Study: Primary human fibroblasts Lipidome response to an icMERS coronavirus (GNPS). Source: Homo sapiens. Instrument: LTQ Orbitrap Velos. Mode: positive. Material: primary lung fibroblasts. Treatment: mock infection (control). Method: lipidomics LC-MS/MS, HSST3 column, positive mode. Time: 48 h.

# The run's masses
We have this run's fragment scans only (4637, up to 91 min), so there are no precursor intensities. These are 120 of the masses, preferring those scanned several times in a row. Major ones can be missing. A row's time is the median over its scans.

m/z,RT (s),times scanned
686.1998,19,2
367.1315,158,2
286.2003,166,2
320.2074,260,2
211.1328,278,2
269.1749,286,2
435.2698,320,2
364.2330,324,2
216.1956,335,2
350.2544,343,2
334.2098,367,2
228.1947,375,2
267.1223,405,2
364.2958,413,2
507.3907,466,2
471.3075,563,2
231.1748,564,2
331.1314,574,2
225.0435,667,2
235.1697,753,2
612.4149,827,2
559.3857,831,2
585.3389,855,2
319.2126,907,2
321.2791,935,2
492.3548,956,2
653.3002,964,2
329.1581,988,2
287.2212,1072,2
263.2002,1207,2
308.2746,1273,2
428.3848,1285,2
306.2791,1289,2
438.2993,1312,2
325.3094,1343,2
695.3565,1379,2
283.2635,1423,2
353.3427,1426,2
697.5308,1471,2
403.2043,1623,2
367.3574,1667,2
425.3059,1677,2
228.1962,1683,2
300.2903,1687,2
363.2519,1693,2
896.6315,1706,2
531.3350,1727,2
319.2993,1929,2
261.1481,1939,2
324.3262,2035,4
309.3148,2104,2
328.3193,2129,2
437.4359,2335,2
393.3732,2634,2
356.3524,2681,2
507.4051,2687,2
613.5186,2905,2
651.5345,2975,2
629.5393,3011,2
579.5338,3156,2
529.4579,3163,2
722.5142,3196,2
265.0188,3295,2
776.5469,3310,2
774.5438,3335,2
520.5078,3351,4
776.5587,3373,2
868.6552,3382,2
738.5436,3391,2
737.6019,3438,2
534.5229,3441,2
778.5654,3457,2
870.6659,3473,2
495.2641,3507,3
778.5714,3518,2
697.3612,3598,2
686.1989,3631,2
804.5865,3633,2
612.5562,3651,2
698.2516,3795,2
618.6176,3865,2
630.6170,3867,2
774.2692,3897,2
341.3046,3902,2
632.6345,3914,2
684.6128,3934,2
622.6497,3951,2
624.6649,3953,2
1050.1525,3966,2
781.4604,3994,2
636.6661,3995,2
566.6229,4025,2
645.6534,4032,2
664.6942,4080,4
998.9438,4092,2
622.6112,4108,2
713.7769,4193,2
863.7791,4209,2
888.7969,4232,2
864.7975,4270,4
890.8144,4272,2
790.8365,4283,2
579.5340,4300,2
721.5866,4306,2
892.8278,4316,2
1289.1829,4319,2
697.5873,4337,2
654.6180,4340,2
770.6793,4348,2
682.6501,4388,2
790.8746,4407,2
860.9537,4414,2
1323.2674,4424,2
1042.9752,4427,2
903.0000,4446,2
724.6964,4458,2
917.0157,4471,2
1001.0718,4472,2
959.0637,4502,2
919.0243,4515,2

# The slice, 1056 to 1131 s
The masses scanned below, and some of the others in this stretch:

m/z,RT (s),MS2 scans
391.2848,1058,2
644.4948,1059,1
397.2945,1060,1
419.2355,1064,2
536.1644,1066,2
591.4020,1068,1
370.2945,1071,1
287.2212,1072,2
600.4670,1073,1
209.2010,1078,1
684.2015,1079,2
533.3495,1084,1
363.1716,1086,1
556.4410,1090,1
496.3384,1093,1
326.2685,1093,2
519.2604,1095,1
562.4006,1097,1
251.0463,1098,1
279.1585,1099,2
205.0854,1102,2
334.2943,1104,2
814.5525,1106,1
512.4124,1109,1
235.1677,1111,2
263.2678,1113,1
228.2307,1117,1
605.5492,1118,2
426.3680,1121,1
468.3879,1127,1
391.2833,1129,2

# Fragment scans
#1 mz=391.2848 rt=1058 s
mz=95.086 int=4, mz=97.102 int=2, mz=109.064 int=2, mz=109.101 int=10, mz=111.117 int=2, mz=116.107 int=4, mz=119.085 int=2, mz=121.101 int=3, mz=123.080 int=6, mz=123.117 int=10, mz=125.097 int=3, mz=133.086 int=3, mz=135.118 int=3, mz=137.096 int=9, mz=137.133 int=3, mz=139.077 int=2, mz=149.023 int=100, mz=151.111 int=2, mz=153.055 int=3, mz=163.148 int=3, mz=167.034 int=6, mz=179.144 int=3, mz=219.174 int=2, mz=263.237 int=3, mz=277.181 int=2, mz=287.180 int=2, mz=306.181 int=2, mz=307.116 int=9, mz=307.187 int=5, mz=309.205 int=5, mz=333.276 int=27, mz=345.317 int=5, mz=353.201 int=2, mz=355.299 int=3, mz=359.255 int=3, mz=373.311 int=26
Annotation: Assigned ions: 333.276 C22H37O2+, 167.034 C8H7O4+, 149.023 C8H5O3+, 137.096 C9H13O+, 123.117 C9H15+, 109.101 C8H13+. Ion C24H39O4+, likely [M+H]+ of C24H38O4; structure open. Confidence 0.84. Class: Benzene and substituted derivatives.
Ranked candidates for C24H38O4 [M+H]+:
CCCCCCCCCCOC(=O)c1ccccc1C(=O)OC(C)CC(C)C (0.05)
Dioctyl Phthalate, CCCCCCCCOC(=O)c1ccccc1C(=O)OCCCCCCCC (0.04)
2-hexadecoxycarbonylbenzoic acid, CCCCCCCCCCCCCCCCOC(=O)c1ccccc1C(=O)O (0.03)
something else (0.88)

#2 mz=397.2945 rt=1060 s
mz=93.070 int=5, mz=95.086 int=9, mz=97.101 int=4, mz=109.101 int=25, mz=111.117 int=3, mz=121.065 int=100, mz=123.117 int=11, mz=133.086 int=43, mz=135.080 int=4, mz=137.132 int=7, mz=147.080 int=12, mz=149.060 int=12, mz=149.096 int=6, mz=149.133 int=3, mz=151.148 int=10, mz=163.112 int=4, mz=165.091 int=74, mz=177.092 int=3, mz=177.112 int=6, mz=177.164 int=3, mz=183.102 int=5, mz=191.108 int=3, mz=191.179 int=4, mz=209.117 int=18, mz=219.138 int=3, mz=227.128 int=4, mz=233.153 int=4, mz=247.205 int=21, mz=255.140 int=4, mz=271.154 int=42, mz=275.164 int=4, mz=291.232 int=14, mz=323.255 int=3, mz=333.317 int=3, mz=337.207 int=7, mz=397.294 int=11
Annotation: Fragments: 165.091 C10H13O2+, 121.065 C8H9O+. [M+H]+ of C23H40O5; a weak lead is nonoxynol 4, CCCCCCCCCc1ccc(OCCOCCOCCOCCO)cc1 or something close to it. Confidence 0.51.
Ranked candidates for C23H40O5 [M+H]+:
nonoxynol 4, CCCCCCCCCc1ccc(OCCOCCOCCOCCO)cc1 (0.05)
CCCCCCC(C)(C)c1ccc(OCCOCCOCCOCCO)cc1 (0.05)
something else (0.90)

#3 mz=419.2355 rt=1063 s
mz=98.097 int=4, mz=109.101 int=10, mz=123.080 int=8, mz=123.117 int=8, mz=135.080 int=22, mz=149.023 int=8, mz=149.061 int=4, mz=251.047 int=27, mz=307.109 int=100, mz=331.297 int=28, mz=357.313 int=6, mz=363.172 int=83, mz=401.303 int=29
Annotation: Ion C24H36O4P+, likely [M+H]+ of C24H35O4P; structure open. This scan alone may not settle the call. Confidence 0.83.

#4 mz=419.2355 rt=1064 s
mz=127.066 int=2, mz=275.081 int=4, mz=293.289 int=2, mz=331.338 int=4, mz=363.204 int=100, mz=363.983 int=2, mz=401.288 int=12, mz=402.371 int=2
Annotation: Composition C24H36O4P+; not identified further. This scan alone may not settle the call. Much of the strong signal is not assigned to this ion.

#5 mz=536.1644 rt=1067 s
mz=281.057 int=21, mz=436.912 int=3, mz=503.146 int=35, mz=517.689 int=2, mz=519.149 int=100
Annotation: Reads as siloxane background ion. This scan alone may not settle the call. Confidence 0.93.

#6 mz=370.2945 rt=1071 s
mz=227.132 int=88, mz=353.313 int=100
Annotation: Best ion formula, uncertain: C21H40NO4+. This scan alone may not settle the call. Much of the strong signal is not assigned to this ion.

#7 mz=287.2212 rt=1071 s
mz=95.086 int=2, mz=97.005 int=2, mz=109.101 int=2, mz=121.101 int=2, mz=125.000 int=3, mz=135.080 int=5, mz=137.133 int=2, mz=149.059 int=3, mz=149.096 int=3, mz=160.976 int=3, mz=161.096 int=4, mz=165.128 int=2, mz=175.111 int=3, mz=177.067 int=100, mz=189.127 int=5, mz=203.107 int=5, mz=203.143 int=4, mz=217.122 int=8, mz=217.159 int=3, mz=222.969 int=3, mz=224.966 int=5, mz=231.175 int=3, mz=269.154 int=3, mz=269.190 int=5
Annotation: Best ion formula, uncertain: C16H31O4+. This scan alone may not settle the call.

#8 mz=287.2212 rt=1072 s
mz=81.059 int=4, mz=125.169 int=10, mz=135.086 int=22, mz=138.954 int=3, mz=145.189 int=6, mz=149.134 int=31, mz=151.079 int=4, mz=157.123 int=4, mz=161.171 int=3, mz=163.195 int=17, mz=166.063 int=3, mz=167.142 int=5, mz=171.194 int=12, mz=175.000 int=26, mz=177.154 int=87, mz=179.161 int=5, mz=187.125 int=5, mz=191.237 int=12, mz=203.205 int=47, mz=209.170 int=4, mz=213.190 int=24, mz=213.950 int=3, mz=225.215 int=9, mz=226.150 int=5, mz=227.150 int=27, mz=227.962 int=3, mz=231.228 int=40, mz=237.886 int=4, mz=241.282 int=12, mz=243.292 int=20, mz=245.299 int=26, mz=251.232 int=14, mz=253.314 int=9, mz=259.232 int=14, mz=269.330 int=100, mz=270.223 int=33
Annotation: Best ion formula, uncertain: C16H31O4+. This scan alone may not settle the call. Much of the strong signal is not assigned to this ion.

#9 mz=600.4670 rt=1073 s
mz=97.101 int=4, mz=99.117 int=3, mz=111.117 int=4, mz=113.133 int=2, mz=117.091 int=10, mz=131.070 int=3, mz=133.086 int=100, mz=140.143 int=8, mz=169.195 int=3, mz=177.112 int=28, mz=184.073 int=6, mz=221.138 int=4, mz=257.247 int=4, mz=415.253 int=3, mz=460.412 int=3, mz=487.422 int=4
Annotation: Assigned ions: 177.112 C8H17O4+, 133.086 C6H13O3+. [M+NH4]+ of C30H62O10; a weak lead is Polidocanol, CCCCCCCCCCCCOCCOCCOCCOCCOCCOCCOCCOCCOCCO or something close to it. Confidence 0.57.

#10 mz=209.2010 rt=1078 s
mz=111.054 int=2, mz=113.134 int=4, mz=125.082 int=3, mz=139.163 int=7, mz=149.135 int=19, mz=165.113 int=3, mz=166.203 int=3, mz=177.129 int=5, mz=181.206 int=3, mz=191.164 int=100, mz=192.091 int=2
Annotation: Composition C13H25N2+; not identified further. This scan alone may not settle the call. Much of the strong signal is not assigned to this ion.

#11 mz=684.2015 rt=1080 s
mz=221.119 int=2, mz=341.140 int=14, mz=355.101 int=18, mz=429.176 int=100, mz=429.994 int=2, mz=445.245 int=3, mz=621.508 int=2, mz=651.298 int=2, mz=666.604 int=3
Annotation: Reads as siloxane background ion. This scan alone may not settle the call. Confidence 0.93.

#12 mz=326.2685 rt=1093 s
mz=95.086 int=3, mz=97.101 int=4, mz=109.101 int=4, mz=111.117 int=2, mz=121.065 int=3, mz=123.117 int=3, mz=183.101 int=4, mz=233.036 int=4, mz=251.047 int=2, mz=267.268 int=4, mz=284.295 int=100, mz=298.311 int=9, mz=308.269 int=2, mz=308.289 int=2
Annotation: Composition C19H36NO3+; not identified further. This scan alone may not settle the call.

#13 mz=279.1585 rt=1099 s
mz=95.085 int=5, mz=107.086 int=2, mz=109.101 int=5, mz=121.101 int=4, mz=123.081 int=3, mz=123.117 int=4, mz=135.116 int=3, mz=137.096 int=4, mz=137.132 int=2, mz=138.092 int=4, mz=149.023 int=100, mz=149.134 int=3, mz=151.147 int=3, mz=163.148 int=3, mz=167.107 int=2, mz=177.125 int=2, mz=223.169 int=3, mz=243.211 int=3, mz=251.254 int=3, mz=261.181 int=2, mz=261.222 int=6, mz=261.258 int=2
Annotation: Ion C16H23O4+, likely [M+H]+ of C16H22O4; structure open. This scan alone may not settle the call. Confidence 0.93.
Ranked candidates for C16H22O4 [M+H]+:
Dibutyl phthalate, CCCCOC(=O)c1ccccc1C(=O)OCCCC (0.18)
Diisobutyl phthalate, CC(C)COC(=O)c1ccccc1C(=O)OCC(C)C (0.12)
Octyl hydrogen phthalate, CCCCCCCCOC(=O)c1ccccc1C(=O)O (0.09)
MEHP, CCCCC(CC)COC(=O)c1ccccc1C(=O)O (0.07)
something else (0.54)

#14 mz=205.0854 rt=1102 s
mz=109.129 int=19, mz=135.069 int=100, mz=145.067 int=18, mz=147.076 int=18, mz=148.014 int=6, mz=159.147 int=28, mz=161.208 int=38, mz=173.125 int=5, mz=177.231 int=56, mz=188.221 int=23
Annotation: Composition C12H13O3+; not identified further. This scan alone may not settle the call. Much of the strong signal is not assigned to this ion.

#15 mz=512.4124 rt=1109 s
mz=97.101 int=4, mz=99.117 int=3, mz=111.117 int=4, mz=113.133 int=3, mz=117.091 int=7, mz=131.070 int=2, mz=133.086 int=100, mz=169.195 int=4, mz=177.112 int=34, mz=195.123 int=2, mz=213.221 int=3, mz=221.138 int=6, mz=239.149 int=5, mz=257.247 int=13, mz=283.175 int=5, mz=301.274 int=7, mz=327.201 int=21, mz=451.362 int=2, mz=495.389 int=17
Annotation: Best ion formula, uncertain: C26H58NO8+. This scan alone may not settle the call. Confidence 0.59.
Ranked candidates for C26H54O8 [M+NH4]+:
Dodecylheptaglycol, CCCCCCCCCCCCOCCOCCOCCOCCOCCOCCOCCO (0.21)
something else (0.79)

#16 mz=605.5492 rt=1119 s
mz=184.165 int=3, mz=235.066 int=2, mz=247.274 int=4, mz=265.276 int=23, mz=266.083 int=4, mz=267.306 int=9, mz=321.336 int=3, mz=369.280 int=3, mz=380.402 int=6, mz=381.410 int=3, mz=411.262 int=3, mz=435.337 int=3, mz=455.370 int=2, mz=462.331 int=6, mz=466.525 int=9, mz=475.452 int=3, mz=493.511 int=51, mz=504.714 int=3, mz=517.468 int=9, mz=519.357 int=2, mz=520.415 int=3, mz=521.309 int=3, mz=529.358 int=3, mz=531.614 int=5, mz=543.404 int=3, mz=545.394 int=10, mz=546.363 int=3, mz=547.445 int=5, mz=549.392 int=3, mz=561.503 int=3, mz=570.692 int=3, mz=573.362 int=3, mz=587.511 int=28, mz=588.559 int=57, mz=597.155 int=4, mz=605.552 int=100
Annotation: Composition C39H73O4+; not identified further. This scan alone may not settle the call. Much of the strong signal is not assigned to this ion.

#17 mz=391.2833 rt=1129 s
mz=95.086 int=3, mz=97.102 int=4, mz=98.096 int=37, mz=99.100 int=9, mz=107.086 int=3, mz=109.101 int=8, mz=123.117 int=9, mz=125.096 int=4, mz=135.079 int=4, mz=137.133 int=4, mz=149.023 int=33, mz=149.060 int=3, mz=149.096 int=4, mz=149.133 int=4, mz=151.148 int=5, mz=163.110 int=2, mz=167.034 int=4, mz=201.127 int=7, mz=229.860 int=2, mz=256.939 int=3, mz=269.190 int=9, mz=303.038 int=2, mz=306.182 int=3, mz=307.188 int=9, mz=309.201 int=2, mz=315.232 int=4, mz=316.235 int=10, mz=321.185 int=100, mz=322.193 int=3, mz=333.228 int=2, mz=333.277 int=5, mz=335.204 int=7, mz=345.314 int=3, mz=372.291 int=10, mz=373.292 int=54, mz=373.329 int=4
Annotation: Best ion formula, uncertain: C24H39O4+. This scan alone may not settle the call.

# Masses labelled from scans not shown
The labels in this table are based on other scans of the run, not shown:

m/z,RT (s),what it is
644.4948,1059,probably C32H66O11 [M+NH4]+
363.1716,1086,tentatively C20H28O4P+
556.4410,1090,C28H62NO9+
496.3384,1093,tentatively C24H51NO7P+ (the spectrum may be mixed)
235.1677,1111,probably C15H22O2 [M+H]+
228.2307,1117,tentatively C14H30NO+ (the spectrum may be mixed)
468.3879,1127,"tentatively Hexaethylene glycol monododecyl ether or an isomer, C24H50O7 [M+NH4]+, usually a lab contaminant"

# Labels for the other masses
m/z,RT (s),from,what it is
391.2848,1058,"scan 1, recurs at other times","probably C24H38O4 [M+H]+ (perhaps background, or a peak's tail)"
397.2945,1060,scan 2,"tentatively nonoxynol 4 or an isomer, C23H40O5 [M+H]+, usually a lab contaminant"
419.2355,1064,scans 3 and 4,probably C24H35O4P [M+H]+
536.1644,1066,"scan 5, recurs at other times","probably a siloxane background ion (perhaps background, or a peak's tail)"
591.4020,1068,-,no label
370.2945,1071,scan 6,tentatively C21H40NO4+ (the spectrum may be mixed)
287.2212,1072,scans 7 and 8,tentatively C16H31O4+
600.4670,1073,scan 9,"tentatively Polidocanol or an isomer, C30H62O10 [M+NH4]+, usually a lab contaminant"
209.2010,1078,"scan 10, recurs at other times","probably C13H25N2+ (the spectrum may be mixed) (perhaps background, or a peak's tail)"
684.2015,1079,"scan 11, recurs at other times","probably a siloxane background ion (perhaps background, or a peak's tail)"
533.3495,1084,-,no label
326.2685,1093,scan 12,probably C19H36NO3+
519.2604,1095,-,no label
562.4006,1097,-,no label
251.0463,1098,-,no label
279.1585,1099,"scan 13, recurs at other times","probably C16H22O4 [M+H]+ (perhaps background, or a peak's tail)"
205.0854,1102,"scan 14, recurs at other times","probably C12H13O3+ (the spectrum may be mixed) (perhaps background, or a peak's tail)"
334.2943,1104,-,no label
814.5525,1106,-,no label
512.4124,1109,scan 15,tentatively C26H58NO8+
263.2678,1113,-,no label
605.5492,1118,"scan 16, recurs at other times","probably C39H73O4+ (the spectrum may be mixed) (perhaps background, or a peak's tail)"
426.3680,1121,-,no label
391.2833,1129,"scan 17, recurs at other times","tentatively C24H39O4+ (perhaps background, or a peak's tail)"